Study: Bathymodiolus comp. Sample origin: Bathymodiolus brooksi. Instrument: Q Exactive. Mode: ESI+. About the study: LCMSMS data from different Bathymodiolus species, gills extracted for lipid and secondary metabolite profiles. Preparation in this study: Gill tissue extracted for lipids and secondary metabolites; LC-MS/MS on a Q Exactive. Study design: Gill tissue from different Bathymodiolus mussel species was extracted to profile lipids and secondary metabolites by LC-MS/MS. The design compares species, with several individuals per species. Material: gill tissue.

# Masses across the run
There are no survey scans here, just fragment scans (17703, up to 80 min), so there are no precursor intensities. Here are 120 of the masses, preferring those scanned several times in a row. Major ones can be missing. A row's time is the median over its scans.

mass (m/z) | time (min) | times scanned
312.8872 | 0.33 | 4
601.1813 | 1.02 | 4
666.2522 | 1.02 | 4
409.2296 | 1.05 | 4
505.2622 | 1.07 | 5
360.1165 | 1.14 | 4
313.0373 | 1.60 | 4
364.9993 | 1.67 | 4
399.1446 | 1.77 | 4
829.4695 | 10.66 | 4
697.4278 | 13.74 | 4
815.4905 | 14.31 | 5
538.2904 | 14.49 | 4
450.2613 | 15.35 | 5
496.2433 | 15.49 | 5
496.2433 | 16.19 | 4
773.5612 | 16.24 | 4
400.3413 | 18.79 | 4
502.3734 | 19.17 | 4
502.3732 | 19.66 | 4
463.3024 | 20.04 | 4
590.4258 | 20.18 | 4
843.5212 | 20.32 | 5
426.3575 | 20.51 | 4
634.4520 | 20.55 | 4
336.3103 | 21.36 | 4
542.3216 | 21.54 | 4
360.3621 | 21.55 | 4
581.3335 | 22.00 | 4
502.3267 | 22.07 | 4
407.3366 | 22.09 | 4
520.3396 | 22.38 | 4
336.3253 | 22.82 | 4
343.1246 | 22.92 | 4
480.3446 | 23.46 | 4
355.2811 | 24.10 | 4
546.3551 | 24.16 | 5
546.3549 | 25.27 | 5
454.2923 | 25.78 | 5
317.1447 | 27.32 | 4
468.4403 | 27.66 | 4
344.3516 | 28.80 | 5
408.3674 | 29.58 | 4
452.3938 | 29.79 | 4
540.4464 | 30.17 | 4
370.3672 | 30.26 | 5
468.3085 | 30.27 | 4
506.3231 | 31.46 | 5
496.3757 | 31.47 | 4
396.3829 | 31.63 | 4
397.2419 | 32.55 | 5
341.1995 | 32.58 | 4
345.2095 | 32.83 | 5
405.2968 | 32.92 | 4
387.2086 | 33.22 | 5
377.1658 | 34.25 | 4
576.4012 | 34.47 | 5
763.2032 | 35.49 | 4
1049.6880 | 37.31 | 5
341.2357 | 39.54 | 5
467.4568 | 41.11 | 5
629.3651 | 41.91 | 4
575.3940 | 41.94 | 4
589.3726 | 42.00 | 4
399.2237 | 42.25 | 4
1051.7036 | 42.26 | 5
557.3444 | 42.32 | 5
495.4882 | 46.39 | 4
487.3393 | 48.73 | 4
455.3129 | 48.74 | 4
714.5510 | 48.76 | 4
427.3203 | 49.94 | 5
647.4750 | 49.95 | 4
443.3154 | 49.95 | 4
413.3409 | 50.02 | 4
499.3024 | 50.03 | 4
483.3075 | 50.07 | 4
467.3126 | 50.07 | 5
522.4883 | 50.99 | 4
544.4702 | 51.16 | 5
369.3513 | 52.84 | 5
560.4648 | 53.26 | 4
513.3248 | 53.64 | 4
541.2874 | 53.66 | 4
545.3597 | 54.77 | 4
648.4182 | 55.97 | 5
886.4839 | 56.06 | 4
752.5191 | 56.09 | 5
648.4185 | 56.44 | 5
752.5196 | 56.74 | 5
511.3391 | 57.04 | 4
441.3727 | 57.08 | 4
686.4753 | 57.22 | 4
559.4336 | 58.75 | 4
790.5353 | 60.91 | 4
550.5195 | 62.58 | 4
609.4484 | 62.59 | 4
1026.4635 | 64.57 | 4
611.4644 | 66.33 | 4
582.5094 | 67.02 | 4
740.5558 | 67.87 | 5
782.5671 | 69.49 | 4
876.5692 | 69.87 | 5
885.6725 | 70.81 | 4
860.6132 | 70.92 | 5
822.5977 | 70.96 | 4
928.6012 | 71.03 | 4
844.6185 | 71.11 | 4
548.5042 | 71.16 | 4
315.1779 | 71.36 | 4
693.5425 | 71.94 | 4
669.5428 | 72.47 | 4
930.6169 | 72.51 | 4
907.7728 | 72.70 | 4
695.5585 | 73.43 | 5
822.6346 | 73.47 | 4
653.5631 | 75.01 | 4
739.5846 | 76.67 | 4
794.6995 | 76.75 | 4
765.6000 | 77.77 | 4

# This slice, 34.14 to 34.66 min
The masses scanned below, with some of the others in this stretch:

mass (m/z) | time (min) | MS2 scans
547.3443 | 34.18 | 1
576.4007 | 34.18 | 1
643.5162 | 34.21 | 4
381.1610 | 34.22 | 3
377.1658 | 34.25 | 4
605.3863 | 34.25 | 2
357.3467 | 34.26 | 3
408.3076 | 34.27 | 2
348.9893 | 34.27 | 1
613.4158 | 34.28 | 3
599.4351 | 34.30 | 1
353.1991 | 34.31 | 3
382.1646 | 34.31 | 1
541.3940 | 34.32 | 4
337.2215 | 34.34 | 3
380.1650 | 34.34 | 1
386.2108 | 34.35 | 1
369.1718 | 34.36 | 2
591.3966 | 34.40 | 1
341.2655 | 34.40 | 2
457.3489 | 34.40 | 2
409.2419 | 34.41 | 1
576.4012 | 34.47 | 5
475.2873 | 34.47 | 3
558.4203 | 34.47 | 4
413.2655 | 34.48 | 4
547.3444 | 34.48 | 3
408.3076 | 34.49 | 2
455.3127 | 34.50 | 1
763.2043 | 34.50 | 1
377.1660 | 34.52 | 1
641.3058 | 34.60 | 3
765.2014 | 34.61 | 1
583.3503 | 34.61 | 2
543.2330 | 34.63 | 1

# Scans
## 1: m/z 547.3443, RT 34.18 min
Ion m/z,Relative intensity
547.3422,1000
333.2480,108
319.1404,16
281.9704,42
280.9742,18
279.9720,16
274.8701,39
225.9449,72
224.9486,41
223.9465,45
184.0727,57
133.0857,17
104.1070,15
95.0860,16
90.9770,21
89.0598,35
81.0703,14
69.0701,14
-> Small ions: 104.1070 C5H14NO+, 95.0860 C7H11+, 89.0598 C4H9O2+, 81.0703 C6H9+, 69.0701 C5H9+. Commonly read as 89.0598 (polyethylene glycol unit), though other structures fit.

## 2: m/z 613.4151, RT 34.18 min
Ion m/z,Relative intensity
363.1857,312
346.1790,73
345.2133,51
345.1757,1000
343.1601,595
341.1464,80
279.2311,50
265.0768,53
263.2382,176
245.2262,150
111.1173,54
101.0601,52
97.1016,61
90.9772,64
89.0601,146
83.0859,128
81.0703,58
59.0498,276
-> Small ions: 111.1173 C8H15+, 101.0601 C5H9O2+, 97.1016 C7H13+, 89.0601 C4H9O2+, 83.0859 C6H11+, 81.0703 C6H9+, 59.0498 C3H7O+.

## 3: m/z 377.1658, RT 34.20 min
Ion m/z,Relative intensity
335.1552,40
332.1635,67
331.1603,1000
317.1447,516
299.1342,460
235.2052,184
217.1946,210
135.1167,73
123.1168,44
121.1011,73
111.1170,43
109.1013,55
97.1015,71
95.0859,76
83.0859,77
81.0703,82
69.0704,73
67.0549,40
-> Losses from the precursor: CH2O2 to 331.1603, C2H4O2 to 317.1447. Small ions: 135.1167 C10H15+, 121.1011 C9H13+, 109.1013 C8H13+, 97.1015 C7H13+, 95.0859 C7H11+, 83.0859 C6H11+, 81.0703 C6H9+, 69.0704 C5H9+. Formula candidates: C13H29O12+, score 0.33.

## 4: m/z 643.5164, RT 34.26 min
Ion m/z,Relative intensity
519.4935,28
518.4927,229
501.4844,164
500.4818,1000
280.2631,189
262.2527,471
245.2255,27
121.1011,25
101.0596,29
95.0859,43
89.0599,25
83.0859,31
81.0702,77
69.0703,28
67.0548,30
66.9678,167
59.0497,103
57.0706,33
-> Ion formula C36H72N2O5P+; adduct and structure open.

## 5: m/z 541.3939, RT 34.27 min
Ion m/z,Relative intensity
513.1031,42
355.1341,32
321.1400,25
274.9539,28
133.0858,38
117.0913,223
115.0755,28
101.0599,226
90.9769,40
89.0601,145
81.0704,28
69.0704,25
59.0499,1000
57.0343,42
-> [M+H]+ of C27H56O10; probably PPG (9), CC(O)COC(C)COC(C)COC(C)COC(C)COC(C)COC(C)COC(C)COC(C)CO or a near isomer. Likely class: Organooxygen compounds.
Fragment ions: m/z 117.0913 C6H13O2+; m/z 101.0599 C5H9O2+; m/z 89.0601 C4H9O2+; m/z 59.0499 C3H7O+; m/z 57.0343 C3H5O+
Possible structures for C27H56O10 [M+H]+ (probability): PPG (9), CC(O)COC(C)COC(C)COC(C)COC(C)COC(C)COC(C)COC(C)COC(C)CO (36%); other (64%)

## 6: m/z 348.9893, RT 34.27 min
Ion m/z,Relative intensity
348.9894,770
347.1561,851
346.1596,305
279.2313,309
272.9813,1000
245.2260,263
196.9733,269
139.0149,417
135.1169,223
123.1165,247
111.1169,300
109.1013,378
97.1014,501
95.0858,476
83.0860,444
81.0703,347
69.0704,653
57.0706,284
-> Ion C9H18Cl3NaO4P+, likely [M+Na]+ of C9H18Cl3O4P; structure open.

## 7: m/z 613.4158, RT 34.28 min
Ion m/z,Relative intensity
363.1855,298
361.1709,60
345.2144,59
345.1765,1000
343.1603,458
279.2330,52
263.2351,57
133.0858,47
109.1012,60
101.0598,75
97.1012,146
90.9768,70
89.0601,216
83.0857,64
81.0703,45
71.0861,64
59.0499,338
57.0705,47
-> Small ions: 109.1012 C8H13+, 101.0598 C5H9O2+, 97.1012 C7H13+, 89.0601 C4H9O2+, 83.0857 C6H11+, 71.0861 C5H11+. Commonly read as 89.0601 (polyethylene glycol unit), though other structures fit.

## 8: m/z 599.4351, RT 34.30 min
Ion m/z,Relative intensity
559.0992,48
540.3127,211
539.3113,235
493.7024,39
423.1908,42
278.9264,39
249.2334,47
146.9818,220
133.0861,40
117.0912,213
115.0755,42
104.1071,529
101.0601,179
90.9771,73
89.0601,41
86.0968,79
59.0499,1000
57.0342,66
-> [M+H]+ of C30H62O11; a weak lead is CC(O)COC(C)COC(C)COC(C)COC(C)COCC(C)OCC(C)OCC(C)OCC(C)OCC(C)O or something close to it. Likely class: Organooxygen compounds.
Fragment ions: m/z 133.0861 C6H13O3+; m/z 117.0912 C6H13O2+; m/z 115.0755 C6H11O2+; m/z 101.0601 C5H9O2+; m/z 89.0601 C4H9O2+; m/z 59.0499 C3H7O+; m/z 57.0342 C3H5O+

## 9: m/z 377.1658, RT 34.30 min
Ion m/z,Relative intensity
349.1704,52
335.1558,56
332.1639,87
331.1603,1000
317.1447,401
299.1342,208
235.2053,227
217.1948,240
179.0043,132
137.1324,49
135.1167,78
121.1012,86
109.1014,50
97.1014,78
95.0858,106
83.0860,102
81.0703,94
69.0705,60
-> Losses from the precursor: CH2O2 to 331.1603, C2H4O2 to 317.1447. Small ions: 135.1167 C10H15+, 121.1012 C9H13+, 109.1014 C8H13+, 97.1014 C7H13+, 95.0858 C7H11+, 83.0860 C6H11+, 81.0703 C6H9+, 69.0705 C5H9+.

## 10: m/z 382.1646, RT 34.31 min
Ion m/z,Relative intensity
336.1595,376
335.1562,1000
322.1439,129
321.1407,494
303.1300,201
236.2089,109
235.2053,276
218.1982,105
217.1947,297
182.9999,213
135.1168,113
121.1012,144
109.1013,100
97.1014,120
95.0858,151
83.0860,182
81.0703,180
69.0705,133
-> Small ions: 135.1168 C10H15+, 121.1012 C9H13+, 109.1013 C8H13+, 97.1014 C7H13+, 95.0858 C7H11+, 83.0860 C6H11+, 81.0703 C6H9+, 69.0705 C5H9+.

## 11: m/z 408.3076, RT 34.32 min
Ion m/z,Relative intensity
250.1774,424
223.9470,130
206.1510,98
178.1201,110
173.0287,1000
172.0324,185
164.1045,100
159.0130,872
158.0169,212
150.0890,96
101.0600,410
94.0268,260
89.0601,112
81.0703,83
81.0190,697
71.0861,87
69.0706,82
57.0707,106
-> Small ions: 101.0600 C5H9O2+, 89.0601 C4H9O2+, 81.0703 C6H9+, 71.0861 C5H11+, 69.0706 C5H9+.

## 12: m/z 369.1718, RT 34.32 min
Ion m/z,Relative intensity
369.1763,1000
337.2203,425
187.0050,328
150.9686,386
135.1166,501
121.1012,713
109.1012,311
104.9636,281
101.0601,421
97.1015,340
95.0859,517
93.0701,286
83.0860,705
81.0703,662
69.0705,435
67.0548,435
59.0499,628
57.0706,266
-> Small ions: 135.1166 C10H15+, 121.1012 C9H13+, 109.1012 C8H13+, 101.0601 C5H9O2+, 97.1015 C7H13+, 95.0859 C7H11+, 93.0701 C7H9+, 83.0860 C6H11+, 81.0703 C6H9+, 69.0705 C5H9+, 67.0548 C5H7+, 59.0499 C3H7O+, 57.0706 C4H9+.

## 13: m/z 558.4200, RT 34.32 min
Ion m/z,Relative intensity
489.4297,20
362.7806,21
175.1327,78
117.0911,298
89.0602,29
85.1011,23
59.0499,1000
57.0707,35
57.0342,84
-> Tentatively PPG (9), CC(O)COC(C)COC(C)COC(C)COC(C)COC(C)COC(C)COC(C)COC(C)CO (C27H56O10, [M+NH4]+). Likely class: Organooxygen compounds.
Fragment ions: m/z 175.1327 C9H19O3+; m/z 117.0911 C6H13O2+; m/z 59.0499 C3H7O+; m/z 57.0342 C3H5O+
Possible structures for C27H56O10 [M+NH4]+ (probability): PPG (9), CC(O)COC(C)COC(C)COC(C)COC(C)COC(C)COC(C)COC(C)COC(C)CO (58%); other (42%)

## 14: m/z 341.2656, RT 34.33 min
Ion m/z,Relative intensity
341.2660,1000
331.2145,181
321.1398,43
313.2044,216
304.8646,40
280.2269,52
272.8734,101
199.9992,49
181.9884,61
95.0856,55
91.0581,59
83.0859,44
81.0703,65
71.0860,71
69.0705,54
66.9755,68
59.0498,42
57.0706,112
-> Small ions: 95.0856 C7H11+, 83.0859 C6H11+, 81.0703 C6H9+, 71.0860 C5H11+, 69.0705 C5H9+, 59.0498 C3H7O+.

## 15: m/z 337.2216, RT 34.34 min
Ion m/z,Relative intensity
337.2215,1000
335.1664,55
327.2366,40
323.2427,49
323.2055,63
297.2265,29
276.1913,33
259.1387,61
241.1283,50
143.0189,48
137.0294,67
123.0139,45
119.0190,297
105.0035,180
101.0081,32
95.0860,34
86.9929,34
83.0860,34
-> Ion formula probably C16H33O7+. The call may need more than this one scan.

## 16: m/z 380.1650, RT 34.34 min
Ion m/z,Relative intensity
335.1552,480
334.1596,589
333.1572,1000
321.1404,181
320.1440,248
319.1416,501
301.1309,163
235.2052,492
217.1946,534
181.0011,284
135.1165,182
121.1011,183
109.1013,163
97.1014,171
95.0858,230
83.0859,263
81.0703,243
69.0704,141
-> Losses from the precursor: CH2O2 to 334.1596. Small ions: 121.1011 C9H13+, 109.1013 C8H13+, 97.1014 C7H13+, 95.0858 C7H11+, 83.0859 C6H11+, 81.0703 C6H9+, 69.0704 C5H9+.

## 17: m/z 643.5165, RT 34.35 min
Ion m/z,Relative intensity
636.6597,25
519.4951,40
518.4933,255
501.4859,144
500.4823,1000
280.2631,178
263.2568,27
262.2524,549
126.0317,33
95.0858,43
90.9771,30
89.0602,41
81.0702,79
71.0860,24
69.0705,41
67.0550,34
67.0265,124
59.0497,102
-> [M+H]+ of C36H71N2O5P; a weak lead is CCCCCCCCCC=CCCC=CC(O)C(COP(=O)(O)CCN)NC(=O)CCCCCCCCCCCCCCC or something close to it. Likely class: Sphingolipids.
Fragment ions: m/z 518.4933 C34H64NO2+; m/z 500.4823 C34H62NO+; m/z 95.0858 C7H11+; m/z 81.0702 C6H9+; m/z 69.0705 C5H9+; m/z 59.0497 C3H7O+
Possible structures for C36H71N2O5P [M+H]+ (probability): CCCCCCCCCC=CCCC=CC(O)C(COP(=O)(O)CCN)NC(=O)CCCCCCCCCCCCCCC (37%); other (63%)

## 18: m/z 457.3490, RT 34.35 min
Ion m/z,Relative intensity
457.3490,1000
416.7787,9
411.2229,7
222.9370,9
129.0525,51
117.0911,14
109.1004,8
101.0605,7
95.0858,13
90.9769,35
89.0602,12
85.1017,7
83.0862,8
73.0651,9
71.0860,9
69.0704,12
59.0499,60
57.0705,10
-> Small ions: 117.0911 C6H13O2+, 101.0605 C5H9O2+, 95.0858 C7H11+, 89.0602 C4H9O2+, 85.1017 C6H13+, 83.0862 C6H11+, 73.0651 C4H9O+, 71.0860 C5H11+, 69.0704 C5H9+, 59.0499 C3H7O+, 57.0705 C4H9+. Commonly read as 89.0602 (polyethylene glycol unit), though other structures fit.

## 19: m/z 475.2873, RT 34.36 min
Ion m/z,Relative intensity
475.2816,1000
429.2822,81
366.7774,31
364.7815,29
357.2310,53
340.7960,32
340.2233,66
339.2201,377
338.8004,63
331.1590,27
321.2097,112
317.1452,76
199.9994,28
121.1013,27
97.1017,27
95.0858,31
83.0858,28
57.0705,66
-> Losses from the precursor: CH2O2 to 429.2822. Small ions: 121.1013 C9H13+, 97.1017 C7H13+, 95.0858 C7H11+, 83.0858 C6H11+, 57.0705 C4H9+.

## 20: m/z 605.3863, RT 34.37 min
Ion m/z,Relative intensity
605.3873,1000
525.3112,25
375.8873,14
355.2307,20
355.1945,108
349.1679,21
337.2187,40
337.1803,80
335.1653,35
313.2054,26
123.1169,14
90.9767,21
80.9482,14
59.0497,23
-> Small ions: 123.1169 C9H15+, 59.0497 C3H7O+. Formula candidates: C38H54ClN2O2+, score 0.13.

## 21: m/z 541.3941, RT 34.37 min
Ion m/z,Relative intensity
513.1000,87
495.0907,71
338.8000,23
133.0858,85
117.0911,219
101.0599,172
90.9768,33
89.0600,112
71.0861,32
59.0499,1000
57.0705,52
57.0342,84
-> Tentatively PPG (9), CC(O)COC(C)COC(C)COC(C)COC(C)COC(C)COC(C)COC(C)COC(C)CO (C27H56O10, [M+H]+). Likely class: Organooxygen compounds.
Fragment ions: m/z 133.0858 C6H13O3+; m/z 117.0911 C6H13O2+; m/z 101.0599 C5H9O2+; m/z 89.0600 C4H9O2+; m/z 59.0499 C3H7O+; m/z 57.0705 C4H9+; m/z 57.0342 C3H5O+
Possible structures for C27H56O10 [M+H]+ (probability): PPG (9), CC(O)COC(C)COC(C)COC(C)COC(C)COC(C)COC(C)COC(C)COC(C)CO (62%); other (38%)

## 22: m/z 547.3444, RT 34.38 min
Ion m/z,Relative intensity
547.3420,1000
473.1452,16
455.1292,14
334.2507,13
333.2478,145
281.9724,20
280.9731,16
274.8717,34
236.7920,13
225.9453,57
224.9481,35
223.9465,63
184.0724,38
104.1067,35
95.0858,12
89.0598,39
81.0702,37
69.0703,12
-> Small ions: 104.1067 C5H14NO+, 95.0858 C7H11+, 89.0598 C4H9O2+, 81.0702 C6H9+, 69.0703 C5H9+. Commonly read as 104.1067 (choline), 89.0598 (polyethylene glycol unit), though other structures fit.

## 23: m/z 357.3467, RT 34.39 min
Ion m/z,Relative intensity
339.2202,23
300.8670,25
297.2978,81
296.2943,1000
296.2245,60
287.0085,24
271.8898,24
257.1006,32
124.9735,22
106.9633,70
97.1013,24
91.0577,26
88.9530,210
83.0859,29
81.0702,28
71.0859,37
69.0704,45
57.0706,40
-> Ion formula probably C21H45N2O2+.

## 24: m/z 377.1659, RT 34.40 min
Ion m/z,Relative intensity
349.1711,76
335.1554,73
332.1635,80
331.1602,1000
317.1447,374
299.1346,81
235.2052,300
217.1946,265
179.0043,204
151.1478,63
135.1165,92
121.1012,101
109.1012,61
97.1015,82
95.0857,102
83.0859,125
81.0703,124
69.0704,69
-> Losses from the precursor: C2H4O2 to 317.1447. Small ions: 121.1012 C9H13+, 109.1012 C8H13+, 97.1015 C7H13+, 95.0857 C7H11+, 83.0859 C6H11+, 81.0703 C6H9+, 69.0704 C5H9+.

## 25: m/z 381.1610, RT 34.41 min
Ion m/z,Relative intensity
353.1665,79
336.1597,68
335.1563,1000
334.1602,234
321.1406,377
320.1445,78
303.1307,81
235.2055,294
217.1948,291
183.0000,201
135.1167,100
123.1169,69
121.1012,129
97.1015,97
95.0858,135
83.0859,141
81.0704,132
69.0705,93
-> Losses from the precursor: CH2O2 to 335.1563, C2H4O2 to 321.1406. Formula candidates: C22H22FN2O3+, score 0.59. Top candidate: [M+H]+ of C22H21FN2O3. If C22H22FN2O3+: assigned ions: 353.1665 C21H22FN2O2+, 335.1563 C21H20FN2O+, 321.1406 C20H18FN2O+, 320.1445 C21H19FNO+, 303.1307 C20H16FN2+, 135.1167 C10H15+, 123.1169 C9H15+, 121.1012 C9H13+, 97.1015 C7H13+, 95.0858 C7H11+, 83.0859 C6H11+, 81.0704 C6H9+, 69.0705 C5H9+.

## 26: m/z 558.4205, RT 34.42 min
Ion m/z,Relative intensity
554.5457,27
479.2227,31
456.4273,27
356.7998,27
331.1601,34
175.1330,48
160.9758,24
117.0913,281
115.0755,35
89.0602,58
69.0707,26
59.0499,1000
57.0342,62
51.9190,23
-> Tentatively PPG (9), CC(O)COC(C)COC(C)COC(C)COC(C)COC(C)COC(C)COC(C)COC(C)CO (C27H56O10, [M+NH4]+). Likely class: Organooxygen compounds.
Fragment ions: m/z 175.1330 C9H19O3+; m/z 117.0913 C6H13O2+; m/z 89.0602 C4H9O2+; m/z 59.0499 C3H7O+; m/z 57.0342 C3H5O+
Possible structures for C27H56O10 [M+NH4]+ (probability): PPG (9), CC(O)COC(C)COC(C)COC(C)COC(C)COC(C)COC(C)COC(C)COC(C)CO (58%); other (42%)

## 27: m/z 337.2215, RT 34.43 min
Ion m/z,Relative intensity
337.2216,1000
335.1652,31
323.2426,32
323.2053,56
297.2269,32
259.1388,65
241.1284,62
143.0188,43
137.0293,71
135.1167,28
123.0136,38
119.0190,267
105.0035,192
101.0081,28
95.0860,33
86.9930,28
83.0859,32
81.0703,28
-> Small ions: 135.1167 C10H15+, 95.0860 C7H11+, 83.0859 C6H11+, 81.0703 C6H9+.

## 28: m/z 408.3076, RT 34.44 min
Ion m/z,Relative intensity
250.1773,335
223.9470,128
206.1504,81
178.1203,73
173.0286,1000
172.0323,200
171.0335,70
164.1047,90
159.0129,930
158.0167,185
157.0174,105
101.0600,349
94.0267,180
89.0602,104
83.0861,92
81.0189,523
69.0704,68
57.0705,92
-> Small ions: 101.0600 C5H9O2+, 89.0602 C4H9O2+, 83.0861 C6H11+, 69.0704 C5H9+, 57.0705 C4H9+.

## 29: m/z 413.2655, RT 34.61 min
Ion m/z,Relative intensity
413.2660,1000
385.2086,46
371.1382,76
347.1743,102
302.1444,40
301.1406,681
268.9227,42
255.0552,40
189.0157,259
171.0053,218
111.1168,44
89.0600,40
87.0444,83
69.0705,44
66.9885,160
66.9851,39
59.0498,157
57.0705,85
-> Ion formula C24H38NaO4+; adduct and structure open.

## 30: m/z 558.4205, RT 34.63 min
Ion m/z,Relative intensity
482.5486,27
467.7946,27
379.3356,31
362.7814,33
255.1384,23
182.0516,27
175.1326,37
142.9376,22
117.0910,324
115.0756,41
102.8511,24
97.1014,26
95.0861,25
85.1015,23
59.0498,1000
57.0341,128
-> Tentatively PPG (9), CC(O)COC(C)COC(C)COC(C)COC(C)COC(C)COC(C)COC(C)COC(C)CO (C27H56O10, [M+NH4]+). Likely class: Organooxygen compounds.
Fragment ions: m/z 117.0910 C6H13O2+; m/z 115.0756 C6H11O2+; m/z 59.0498 C3H7O+; m/z 57.0341 C3H5O+
Possible structures for C27H56O10 [M+NH4]+ (probability): PPG (9), CC(O)COC(C)COC(C)COC(C)COC(C)COC(C)COC(C)COC(C)COC(C)CO (58%); other (42%)

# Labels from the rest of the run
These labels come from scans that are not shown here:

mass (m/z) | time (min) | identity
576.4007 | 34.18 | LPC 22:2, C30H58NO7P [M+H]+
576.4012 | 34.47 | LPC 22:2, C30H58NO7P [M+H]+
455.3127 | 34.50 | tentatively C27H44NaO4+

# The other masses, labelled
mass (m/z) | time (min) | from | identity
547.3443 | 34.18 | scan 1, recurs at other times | unassigned (perhaps background, or a peak's tail)
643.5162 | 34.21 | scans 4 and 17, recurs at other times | tentatively CCCCCCCCCC=CCCC=CC(O)C(COP(=O)(O)CCN)NC(=O)CCCCCCCCCCCCCCC or an isomer, C36H71N2O5P [M+H]+ (perhaps background, or a peak's tail)
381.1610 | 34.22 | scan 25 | unassigned
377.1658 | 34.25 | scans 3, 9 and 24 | unassigned
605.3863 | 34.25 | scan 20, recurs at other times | unassigned (perhaps background, or a peak's tail)
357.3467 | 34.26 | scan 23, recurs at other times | tentatively C21H45N2O2+ (perhaps background, or a peak's tail)
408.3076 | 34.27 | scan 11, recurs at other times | unassigned (perhaps background, or a peak's tail)
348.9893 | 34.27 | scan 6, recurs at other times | probably C9H18Cl3O4P [M+Na]+ (perhaps background, or a peak's tail)
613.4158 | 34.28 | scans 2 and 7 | unassigned
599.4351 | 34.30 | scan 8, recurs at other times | tentatively CC(O)COC(C)COC(C)COC(C)COC(C)COCC(C)OCC(C)OCC(C)OCC(C)OCC(C)O or an isomer, C30H62O11 [M+H]+, usually a lab contaminant (perhaps background, or a peak's tail)
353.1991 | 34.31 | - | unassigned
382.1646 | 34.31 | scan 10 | unassigned
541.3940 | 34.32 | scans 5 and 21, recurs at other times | likely PPG (9) or an isomer, C27H56O10 [M+H]+, usually a lab contaminant (perhaps background, or a peak's tail)
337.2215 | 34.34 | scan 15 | tentatively C16H33O7+
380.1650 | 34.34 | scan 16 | unassigned
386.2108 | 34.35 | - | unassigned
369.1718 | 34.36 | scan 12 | unassigned
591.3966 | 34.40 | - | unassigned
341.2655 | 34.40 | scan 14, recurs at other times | unassigned (perhaps background, or a peak's tail)
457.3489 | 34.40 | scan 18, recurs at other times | unassigned (perhaps background, or a peak's tail)
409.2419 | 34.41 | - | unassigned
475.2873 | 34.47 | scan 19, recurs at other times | unassigned (perhaps background, or a peak's tail)
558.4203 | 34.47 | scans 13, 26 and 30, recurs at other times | tentatively PPG (9), C27H56O10 [M+NH4]+, usually a lab contaminant (perhaps background, or a peak's tail)
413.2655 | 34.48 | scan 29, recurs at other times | probably C24H38NaO4+ (perhaps background, or a peak's tail)
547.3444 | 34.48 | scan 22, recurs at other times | unassigned (perhaps background, or a peak's tail)
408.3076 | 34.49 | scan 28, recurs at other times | unassigned (perhaps background, or a peak's tail)
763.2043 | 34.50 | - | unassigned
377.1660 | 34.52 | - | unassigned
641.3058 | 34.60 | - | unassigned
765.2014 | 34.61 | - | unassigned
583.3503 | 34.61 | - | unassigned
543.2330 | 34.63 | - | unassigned